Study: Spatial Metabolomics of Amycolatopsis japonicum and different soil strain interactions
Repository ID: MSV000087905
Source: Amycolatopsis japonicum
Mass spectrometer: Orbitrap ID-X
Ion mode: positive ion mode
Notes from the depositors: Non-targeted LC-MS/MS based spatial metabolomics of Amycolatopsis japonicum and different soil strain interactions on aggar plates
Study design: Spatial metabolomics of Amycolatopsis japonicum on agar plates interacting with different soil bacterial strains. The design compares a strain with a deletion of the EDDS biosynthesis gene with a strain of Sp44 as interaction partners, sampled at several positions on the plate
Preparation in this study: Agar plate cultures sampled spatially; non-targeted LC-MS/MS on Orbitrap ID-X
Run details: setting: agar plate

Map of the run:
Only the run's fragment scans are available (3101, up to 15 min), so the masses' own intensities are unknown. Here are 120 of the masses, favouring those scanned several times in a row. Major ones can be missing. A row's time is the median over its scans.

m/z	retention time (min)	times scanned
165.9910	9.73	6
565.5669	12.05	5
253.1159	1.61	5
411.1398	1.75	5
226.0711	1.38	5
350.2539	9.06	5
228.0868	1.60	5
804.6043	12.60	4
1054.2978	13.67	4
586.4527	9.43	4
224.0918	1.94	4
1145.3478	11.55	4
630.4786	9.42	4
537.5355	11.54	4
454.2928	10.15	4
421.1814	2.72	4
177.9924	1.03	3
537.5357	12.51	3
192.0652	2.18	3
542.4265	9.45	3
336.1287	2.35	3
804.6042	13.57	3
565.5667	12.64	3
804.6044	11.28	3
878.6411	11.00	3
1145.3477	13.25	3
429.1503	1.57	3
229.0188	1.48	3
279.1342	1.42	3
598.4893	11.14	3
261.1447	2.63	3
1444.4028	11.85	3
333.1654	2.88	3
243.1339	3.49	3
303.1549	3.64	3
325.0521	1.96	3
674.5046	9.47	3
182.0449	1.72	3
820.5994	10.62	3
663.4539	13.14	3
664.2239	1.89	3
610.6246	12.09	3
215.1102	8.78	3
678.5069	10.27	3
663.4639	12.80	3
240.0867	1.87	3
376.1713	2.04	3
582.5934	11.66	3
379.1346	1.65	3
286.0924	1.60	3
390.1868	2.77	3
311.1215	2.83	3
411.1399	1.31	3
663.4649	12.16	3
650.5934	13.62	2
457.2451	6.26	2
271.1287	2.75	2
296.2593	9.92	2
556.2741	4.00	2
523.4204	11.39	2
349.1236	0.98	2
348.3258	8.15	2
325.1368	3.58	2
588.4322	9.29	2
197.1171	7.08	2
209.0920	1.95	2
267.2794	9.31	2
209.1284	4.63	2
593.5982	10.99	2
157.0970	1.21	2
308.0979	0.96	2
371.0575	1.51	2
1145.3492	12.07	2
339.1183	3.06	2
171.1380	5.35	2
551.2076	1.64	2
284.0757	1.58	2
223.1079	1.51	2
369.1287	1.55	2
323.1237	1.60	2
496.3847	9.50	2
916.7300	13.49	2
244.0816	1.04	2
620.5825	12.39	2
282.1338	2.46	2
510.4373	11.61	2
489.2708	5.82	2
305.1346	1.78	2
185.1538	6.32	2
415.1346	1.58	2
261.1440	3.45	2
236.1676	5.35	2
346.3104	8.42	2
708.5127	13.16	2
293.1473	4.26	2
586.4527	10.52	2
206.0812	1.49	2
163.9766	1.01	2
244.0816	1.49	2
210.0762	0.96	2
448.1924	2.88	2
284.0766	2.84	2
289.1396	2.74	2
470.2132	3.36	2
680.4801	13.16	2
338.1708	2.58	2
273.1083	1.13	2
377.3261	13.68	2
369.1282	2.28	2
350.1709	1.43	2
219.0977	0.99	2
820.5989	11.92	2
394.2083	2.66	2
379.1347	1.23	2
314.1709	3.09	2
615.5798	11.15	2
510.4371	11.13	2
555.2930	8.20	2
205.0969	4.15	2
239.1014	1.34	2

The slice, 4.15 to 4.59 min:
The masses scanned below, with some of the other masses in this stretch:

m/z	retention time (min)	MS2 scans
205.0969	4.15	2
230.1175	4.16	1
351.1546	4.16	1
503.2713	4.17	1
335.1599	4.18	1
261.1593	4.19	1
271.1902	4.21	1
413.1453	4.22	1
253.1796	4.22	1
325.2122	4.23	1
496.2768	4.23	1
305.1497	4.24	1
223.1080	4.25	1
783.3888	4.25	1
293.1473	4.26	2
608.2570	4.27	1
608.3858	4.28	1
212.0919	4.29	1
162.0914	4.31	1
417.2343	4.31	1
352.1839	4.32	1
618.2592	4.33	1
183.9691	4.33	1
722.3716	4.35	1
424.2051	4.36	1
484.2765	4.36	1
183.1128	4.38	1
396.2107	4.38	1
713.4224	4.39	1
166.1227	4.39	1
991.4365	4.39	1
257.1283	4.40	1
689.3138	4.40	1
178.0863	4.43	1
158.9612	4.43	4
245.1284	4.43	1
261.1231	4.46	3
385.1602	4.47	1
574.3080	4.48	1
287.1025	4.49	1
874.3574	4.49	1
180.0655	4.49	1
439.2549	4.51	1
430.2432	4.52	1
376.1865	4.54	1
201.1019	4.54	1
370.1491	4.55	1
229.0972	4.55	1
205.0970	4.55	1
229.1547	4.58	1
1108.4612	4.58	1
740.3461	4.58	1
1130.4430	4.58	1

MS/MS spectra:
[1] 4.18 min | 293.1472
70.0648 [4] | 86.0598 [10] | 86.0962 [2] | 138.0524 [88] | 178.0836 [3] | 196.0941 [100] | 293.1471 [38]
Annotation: Likely formula C13H22N2O4 ([M+Na]+, ion C13H22N2NaO4+).
Peak assignments:
m/z 293.1471 C13H22N2NaO4+ precursor
m/z 196.0941 C8H15NNaO3+ (loss of C5H7NO)
m/z 138.0524 C5H9NNaO2+ (loss of C8H13NO2)
m/z 86.0598 C4H8NO+
Candidates for C13H22N2O4 [M+Na]+, with the chance of each:
CC(=O)NC(CC(C)C)C(=O)N1CCCC1C(=O)O 0.07
CCC(C)C(NC(C)=O)C(=O)N1CCCC1C(=O)O (in silico) 0.04
none of these 0.89

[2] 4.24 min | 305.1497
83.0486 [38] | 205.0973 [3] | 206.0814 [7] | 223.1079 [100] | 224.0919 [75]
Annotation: Best ion formula, uncertain: C16H21N2O4+.
Peak assignments:
m/z 224.0919 C11H14NO4+ (loss of C5H7N)
m/z 223.1079 C11H15N2O3+ (loss of C5H6O)
m/z 206.0814 C11H12NO3+ (loss of C5H9NO)
m/z 83.0486 C5H7O+

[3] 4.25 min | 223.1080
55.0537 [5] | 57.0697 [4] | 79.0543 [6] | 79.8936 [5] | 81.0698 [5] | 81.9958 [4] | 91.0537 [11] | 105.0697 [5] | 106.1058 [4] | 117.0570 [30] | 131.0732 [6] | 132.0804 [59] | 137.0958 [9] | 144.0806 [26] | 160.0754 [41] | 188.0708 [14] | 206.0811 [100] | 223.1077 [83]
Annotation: Ion formula C11H15N2O3+; adduct and structure open. Likely class: Indoles and derivatives.
Peak assignments:
m/z 223.1077 C11H15N2O3+ precursor
m/z 206.0811 C11H12NO3+ (loss of NH3)
m/z 188.0708 C11H10NO2+ (loss of H2O + NH3)
m/z 160.0754 C10H10NO+ (loss of CH5NO2)
m/z 144.0806 C10H10N+ (loss of CH5NO3)
m/z 137.0958 C9H13O+ (loss of C2H2N2O2)
m/z 132.0804 C9H10N+ (loss of C2H5NO3)
m/z 117.0570 C8H7N+•
m/z 105.0697 C8H9+ (loss of C3H6N2O3)
m/z 91.0537 C7H7+ (loss of C4H8N2O3)
m/z 81.0698 C6H9+ (loss of C5H6N2O3)
m/z 79.0543 C6H7+ (loss of C5H8N2O3)
m/z 57.0697 C4H9+ (loss of C7H6N2O3)
m/z 55.0537 C4H7+ (loss of C7H8N2O3)

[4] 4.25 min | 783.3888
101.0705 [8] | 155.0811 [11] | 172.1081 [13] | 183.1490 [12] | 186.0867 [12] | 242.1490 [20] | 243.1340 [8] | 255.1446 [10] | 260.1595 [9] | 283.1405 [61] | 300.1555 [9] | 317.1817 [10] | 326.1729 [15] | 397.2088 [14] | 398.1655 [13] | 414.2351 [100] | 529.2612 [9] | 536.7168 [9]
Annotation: Small ions: 172.1081 C7H14N3O2+, 155.0811 C7H11N2O2+, 101.0705 C4H9N2O+.

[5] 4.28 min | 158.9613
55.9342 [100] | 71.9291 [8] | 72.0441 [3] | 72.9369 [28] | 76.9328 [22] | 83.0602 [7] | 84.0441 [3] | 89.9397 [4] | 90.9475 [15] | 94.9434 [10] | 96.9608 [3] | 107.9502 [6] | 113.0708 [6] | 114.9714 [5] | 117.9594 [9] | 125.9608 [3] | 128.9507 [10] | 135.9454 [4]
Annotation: Reads as inorganic or metal-containing ion.

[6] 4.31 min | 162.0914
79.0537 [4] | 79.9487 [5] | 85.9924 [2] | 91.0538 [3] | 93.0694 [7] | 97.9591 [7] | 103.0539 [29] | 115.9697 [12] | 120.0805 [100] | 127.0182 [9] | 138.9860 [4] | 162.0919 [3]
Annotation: Ion formula C10H12NO+; adduct and structure open.
Peak assignments:
m/z 162.0919 C10H12NO+ precursor
m/z 120.0805 C8H10N+ (loss of C2H2O)
m/z 103.0539 C8H7+ (loss of C2H5NO)
m/z 93.0694 C7H9+ (loss of C3H3NO)
m/z 79.0537 C6H7+ (loss of C4H5NO)

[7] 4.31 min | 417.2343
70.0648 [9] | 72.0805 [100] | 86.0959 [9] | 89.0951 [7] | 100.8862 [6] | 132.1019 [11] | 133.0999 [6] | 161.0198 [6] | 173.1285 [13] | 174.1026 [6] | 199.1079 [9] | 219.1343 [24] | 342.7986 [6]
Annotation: Best ion formula, uncertain: C18H33N4O7+.
Peak assignments:
m/z 219.1343 C9H19N2O4+ (loss of C9H14N2O3)
m/z 199.1079 C9H15N2O3+
m/z 174.1026 C10H12N3+
m/z 173.1285 C8H17N2O2+
m/z 161.0198 C4H5N2O5+
m/z 132.1019 C6H14NO2+
m/z 89.0951 C5H13O+
m/z 86.0959 C5H12N+
m/z 72.0805 C4H10N+
m/z 70.0648 C4H8N+

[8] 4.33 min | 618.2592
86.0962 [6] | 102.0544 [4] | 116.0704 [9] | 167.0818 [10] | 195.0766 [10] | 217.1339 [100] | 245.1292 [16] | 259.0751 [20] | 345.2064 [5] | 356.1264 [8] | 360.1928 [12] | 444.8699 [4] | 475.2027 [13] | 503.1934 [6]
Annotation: Likely formula C29H39N5O8S ([M+H]+, ion C29H40N5O8S+).
Peak assignments:
m/z 356.1264 C15H22N3O5S+
m/z 217.1339 C13H17N2O+
m/z 195.0766 C9H11N2O3+
m/z 167.0818 C8H11N2O2+
m/z 116.0704 C5H10NO2+
m/z 102.0544 C4H8NO2+
m/z 86.0962 C5H12N+
Candidates for C29H39N5O8S [M+H]+, with the chance of each:
CS(=O)CCC(NC(=O)C1CCC(=O)N1)C(=O)N1CCCC1C(=O)NC(Cc1ccccc1)C(=O)N1CCCC1C(=O)O (in silico) 0.12
none of these 0.88

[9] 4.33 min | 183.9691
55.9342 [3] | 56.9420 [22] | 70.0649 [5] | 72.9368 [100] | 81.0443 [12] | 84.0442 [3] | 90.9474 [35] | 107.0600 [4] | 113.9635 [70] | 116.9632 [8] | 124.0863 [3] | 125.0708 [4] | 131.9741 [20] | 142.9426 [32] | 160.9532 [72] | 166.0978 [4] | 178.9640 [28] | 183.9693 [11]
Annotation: Reads as inorganic or metal-containing ion.

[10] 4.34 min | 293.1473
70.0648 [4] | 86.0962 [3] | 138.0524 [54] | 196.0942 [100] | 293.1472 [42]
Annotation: Likely formula C13H22N2O4 ([M+Na]+, ion C13H22N2NaO4+).
Peak assignments:
m/z 293.1472 C13H22N2NaO4+ precursor
m/z 196.0942 C8H15NNaO3+ (loss of C5H7NO)
m/z 138.0524 C5H9NNaO2+ (loss of C8H13NO2)
m/z 70.0648 C4H8N+
Candidates for C13H22N2O4 [M+Na]+, with the chance of each:
CCC(C)C(NC(C)=O)C(=O)N1CCCC1C(=O)O (in silico) 0.06
CC(=O)NC(CC(C)C)C(=O)N1CCCC1C(=O)O 0.04
none of these 0.90

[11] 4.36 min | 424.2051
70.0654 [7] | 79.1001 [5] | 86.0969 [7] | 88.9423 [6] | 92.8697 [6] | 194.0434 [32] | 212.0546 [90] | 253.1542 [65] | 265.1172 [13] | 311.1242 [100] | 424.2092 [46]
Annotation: Likely formula C18H31N3O7 ([M+Na]+, ion C18H31N3NaO7+). Another ion of the same compound would help confirm this.
Peak assignments:
m/z 424.2092 C18H31N3NaO7+ precursor
m/z 265.1172 C13H17N2O4+
m/z 253.1542 C13H21N2O3+ (loss of C5H10NNaO4)
m/z 212.0546 C9H10NO5+
m/z 86.0969 C5H12N+
m/z 70.0654 C4H8N+

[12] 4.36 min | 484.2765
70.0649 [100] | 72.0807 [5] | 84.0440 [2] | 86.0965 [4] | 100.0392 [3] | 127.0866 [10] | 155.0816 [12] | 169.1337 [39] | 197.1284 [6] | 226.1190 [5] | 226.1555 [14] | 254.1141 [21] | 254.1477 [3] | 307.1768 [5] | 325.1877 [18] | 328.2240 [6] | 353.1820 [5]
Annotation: Likely formula C22H37N5O7 ([M+H]+, ion C22H38N5O7+).
Peak assignments:
m/z 353.1820 C16H25N4O5+ (loss of C6H13NO2)
m/z 307.1768 C15H23N4O3+ (loss of C7H15NO4)
m/z 254.1141 C11H16N3O4+
m/z 226.1555 C11H20N3O2+
m/z 226.1190 C10H16N3O3+
m/z 197.1284 C10H17N2O2+
m/z 169.1337 C9H17N2O+
m/z 155.0816 C7H11N2O2+
m/z 127.0866 C6H11N2O+
m/z 72.0807 C4H10N+
m/z 70.0649 C4H8N+

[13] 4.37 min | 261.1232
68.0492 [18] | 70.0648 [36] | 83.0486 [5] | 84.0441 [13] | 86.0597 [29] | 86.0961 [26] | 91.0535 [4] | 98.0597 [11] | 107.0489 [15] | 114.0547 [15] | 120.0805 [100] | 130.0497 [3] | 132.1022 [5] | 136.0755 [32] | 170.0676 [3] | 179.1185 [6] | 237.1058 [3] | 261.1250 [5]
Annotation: Likely formula C14H16N2O3 ([M+H]+, ion C14H17N2O3+).
Peak assignments:
m/z 261.1250 C14H17N2O3+ precursor
m/z 179.1185 C10H15N2O+ (loss of C4H2O2)
m/z 136.0755 C8H10NO+ (loss of C6H7NO2)
m/z 120.0805 C8H10N+ (loss of C6H7NO3)
m/z 114.0547 C5H8NO2+ (loss of C9H9NO)
m/z 107.0489 C7H7O+ (loss of C7H10N2O2)
m/z 98.0597 C5H8NO+ (loss of C9H9NO2)
m/z 91.0535 C7H7+ (loss of C7H10N2O3)
m/z 86.0961 C5H12N+ (loss of C9H5NO3)
m/z 86.0597 C4H8NO+ (loss of C10H9NO2)
m/z 84.0441 C4H6NO+ (loss of C10H11NO2)
m/z 83.0486 C5H7O+ (loss of C9H10N2O2)
m/z 70.0648 C4H8N+ (loss of C10H9NO3)
m/z 68.0492 C4H6N+ (loss of C10H11NO3)

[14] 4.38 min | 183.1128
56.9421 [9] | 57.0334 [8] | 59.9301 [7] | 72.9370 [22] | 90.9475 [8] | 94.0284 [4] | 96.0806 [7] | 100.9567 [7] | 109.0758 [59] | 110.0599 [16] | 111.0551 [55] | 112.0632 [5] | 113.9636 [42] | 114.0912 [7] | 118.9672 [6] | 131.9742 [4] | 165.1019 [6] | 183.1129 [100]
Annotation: Best ion formula, uncertain: C9H15N2O2+. Another ion of the same compound would help confirm this.
Peak assignments:
m/z 183.1129 C9H15N2O2+ precursor
m/z 165.1019 C9H13N2O+ (loss of H2O)
m/z 114.0912 C6H12NO+ (loss of C3H3NO)
m/z 111.0551 C5H7N2O+ (loss of C4H8O)
m/z 110.0599 C6H8NO+ (loss of C3H7NO)
m/z 109.0758 C6H9N2+ (loss of C3H6O2)
m/z 96.0806 C6H10N+ (loss of C3H5NO2)
m/z 94.0284 C5H4NO+ (loss of C4H11NO)
m/z 57.0334 C3H5O+ (loss of C6H10N2O)

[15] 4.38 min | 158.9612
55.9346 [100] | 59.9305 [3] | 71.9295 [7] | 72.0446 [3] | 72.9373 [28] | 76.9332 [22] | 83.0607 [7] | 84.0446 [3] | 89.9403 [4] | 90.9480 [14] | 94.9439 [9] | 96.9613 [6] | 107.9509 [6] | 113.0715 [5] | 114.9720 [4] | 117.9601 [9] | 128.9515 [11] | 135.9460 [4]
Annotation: Reads as inorganic or metal-containing ion.

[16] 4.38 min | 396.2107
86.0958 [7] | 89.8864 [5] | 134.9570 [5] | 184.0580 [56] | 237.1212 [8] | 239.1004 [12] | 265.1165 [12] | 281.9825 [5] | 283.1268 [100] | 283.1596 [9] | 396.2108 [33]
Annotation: Best ion formula, uncertain: C17H31N3NaO6+.
Peak assignments:
m/z 396.2108 C17H31N3NaO6+ precursor
m/z 283.1268 C11H20N2NaO5+ (loss of C6H11NO)
m/z 239.1004 C9H16N2NaO4+ (loss of C8H15NO2)
m/z 237.1212 C10H18N2NaO3+ (loss of C7H13NO3)
m/z 184.0580 C6H11NNaO4+
m/z 86.0958 C5H12N+

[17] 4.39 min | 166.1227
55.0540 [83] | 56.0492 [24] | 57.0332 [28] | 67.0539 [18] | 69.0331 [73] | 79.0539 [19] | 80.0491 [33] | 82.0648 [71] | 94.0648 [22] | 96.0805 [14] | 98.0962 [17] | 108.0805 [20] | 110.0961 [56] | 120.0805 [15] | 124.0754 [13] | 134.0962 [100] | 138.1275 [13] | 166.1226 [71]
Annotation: Ion formula C10H16NO+; adduct and structure open.
Peak assignments:
m/z 166.1226 C10H16NO+ precursor
m/z 138.1275 C9H16N+ (loss of CO)
m/z 134.0962 C9H12N+ (loss of CH4O)
m/z 124.0754 C7H10NO+ (loss of C3H6)
m/z 120.0805 C8H10N+ (loss of C2H6O)
m/z 110.0961 C7H12N+ (loss of C3H4O)
m/z 108.0805 C7H10N+ (loss of C3H6O)
m/z 98.0962 C6H12N+ (loss of C4H4O)
m/z 96.0805 C6H10N+ (loss of C4H6O)
m/z 94.0648 C6H8N+ (loss of C4H8O)
m/z 82.0648 C5H8N+ (loss of C5H8O)
m/z 80.0491 C5H6N+ (loss of C5H10O)
m/z 79.0539 C6H7+ (loss of C4H9NO)
m/z 69.0331 C4H5O+ (loss of C6H11N)
m/z 67.0539 C5H7+ (loss of C5H9NO)
m/z 57.0332 C3H5O+ (loss of C7H11N)
m/z 56.0492 C3H6N+ (loss of C7H10O)
m/z 55.0540 C4H7+ (loss of C6H9NO)

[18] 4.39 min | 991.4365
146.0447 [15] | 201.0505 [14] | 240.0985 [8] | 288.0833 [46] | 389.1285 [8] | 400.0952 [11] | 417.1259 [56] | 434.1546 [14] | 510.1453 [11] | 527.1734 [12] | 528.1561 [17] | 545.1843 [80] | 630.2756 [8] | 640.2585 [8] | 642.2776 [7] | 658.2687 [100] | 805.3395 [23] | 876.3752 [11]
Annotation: Small ions: 146.0447 C5H8NO4+.

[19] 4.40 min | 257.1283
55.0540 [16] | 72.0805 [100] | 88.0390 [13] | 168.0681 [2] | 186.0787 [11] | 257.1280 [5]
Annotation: Best ion formula, uncertain: C15H17N2O2+.
Peak assignments:
m/z 257.1280 C15H17N2O2+ precursor
m/z 186.0787 C11H10N2O+•
m/z 88.0390 C3H6NO2+ (loss of C12H11N)
m/z 72.0805 C4H10N+ (loss of C11H7NO2)
m/z 55.0540 C4H7+

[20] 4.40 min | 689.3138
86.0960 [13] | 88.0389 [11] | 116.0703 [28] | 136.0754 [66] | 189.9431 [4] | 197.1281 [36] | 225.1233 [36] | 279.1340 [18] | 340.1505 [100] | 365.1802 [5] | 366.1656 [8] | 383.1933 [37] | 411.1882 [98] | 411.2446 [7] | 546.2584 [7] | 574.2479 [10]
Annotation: Likely formula C32H44N6O11 ([M+H]+, ion C32H45N6O11+).
Peak assignments:
m/z 574.2479 C27H36N5O9+ (loss of C5H9NO2)
m/z 546.2584 C31H36N3O6+
m/z 411.2446 C16H35N4O8+
m/z 366.1656 C17H24N3O6+
m/z 340.1505 C15H22N3O6+
m/z 225.1233 C11H17N2O3+
m/z 197.1281 C10H17N2O2+
m/z 136.0754 C8H10NO+
m/z 116.0703 C5H10NO2+
m/z 88.0389 C3H6NO2+
m/z 86.0960 C5H12N+

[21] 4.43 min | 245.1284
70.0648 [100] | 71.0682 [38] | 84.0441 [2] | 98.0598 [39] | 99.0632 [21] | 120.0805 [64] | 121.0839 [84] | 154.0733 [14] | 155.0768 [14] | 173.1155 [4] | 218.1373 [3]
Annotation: [M+H]+ of C14H16N2O2; probably cyclo(L-Phe-D-Pro), O=C1NC(Cc2ccccc2)C(=O)N2CCCC12 or a near isomer. Likely class: Carboxylic acids and derivatives.
Peak assignments:
m/z 154.0733 C7H10N2O2+•
m/z 120.0805 C8H10N+ (loss of C6H7NO2)
m/z 98.0598 C5H8NO+ (loss of C9H9NO)
m/z 70.0648 C4H8N+ (loss of C10H9NO2)

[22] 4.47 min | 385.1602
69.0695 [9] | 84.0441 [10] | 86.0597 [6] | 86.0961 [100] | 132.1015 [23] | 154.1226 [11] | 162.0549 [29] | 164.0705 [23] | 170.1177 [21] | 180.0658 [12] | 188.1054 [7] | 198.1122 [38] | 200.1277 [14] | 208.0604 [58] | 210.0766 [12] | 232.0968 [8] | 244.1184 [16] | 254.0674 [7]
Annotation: Candidate ion formulas, none certain: C17H25N2O8+ 0.63. Under C17H25N2O8+: assigned ions: 244.1184 C11H18NO5+, 232.0968 C13H14NO3+, 210.0766 C10H12NO4+, 208.0604 C10H10NO4+, 200.1277 C10H18NO3+, 198.1122 C10H16NO3+, 180.0658 C9H10NO3+, 170.1177 C9H16NO2+, 164.0705 C9H10NO2+, 162.0549 C9H8NO2+, 154.1226 C9H16NO+, 132.1015 C6H14NO2+, 86.0961 C5H12N+, 86.0597 C4H8NO+, 84.0441 C4H6NO+, 69.0695 C5H9+.

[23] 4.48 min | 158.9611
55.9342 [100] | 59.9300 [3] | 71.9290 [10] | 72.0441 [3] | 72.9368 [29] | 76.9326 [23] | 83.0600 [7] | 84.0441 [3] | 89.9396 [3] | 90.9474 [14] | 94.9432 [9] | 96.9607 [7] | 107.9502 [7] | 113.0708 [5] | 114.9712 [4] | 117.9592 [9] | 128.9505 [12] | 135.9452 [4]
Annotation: Reads as inorganic or metal-containing ion.

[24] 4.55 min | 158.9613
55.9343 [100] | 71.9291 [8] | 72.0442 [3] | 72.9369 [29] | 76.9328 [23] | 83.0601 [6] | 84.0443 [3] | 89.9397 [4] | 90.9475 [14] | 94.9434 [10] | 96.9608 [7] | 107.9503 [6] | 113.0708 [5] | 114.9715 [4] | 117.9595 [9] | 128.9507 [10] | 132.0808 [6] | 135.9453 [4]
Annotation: Reads as inorganic or metal-containing ion.

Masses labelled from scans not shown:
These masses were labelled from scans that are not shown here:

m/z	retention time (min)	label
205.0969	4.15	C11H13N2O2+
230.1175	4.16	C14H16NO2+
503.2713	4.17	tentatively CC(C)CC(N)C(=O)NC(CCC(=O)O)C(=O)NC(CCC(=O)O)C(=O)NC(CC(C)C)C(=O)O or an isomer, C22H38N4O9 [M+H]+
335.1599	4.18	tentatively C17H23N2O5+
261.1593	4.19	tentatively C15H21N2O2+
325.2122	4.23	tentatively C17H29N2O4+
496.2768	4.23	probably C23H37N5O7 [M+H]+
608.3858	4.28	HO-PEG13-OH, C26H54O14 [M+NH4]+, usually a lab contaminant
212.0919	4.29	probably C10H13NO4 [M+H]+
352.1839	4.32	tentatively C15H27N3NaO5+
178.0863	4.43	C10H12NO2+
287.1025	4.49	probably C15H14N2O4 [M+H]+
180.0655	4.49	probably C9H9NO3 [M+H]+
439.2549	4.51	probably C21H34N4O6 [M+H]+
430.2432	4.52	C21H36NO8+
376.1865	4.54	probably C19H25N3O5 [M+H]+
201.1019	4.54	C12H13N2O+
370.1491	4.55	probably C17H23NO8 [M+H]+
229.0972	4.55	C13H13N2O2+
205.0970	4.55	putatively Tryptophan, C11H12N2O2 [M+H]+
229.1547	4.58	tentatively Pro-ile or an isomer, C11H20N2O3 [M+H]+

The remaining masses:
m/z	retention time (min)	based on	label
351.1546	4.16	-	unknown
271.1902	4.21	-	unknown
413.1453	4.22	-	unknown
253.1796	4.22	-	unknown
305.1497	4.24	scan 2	tentatively C16H21N2O4+
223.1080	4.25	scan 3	C11H15N2O3+
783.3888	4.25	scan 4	unknown
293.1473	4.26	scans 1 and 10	probably C13H22N2O4 [M+Na]+
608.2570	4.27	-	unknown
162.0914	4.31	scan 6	C10H12NO+
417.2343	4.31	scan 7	tentatively C18H33N4O7+
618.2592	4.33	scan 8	probably C29H39N5O8S [M+H]+
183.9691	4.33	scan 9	probably an inorganic or metal-containing ion
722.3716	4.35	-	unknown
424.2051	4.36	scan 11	probably C18H31N3O7 [M+Na]+
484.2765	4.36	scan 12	probably C22H37N5O7 [M+H]+
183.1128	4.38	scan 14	tentatively C9H15N2O2+
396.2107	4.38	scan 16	tentatively C17H31N3NaO6+
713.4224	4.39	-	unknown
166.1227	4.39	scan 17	C10H16NO+
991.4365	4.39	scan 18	unknown
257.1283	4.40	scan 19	tentatively C15H17N2O2+
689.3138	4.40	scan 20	probably C32H44N6O11 [M+H]+
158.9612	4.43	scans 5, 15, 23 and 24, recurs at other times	probably an inorganic or metal-containing ion (perhaps background, or a peak's tail)
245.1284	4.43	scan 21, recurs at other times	likely cyclo(L-Phe-D-Pro) or an isomer, C14H16N2O2 [M+H]+ (perhaps background, or a peak's tail)
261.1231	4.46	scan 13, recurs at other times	probably C14H16N2O3 [M+H]+ (perhaps background, or a peak's tail)
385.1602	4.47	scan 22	unknown
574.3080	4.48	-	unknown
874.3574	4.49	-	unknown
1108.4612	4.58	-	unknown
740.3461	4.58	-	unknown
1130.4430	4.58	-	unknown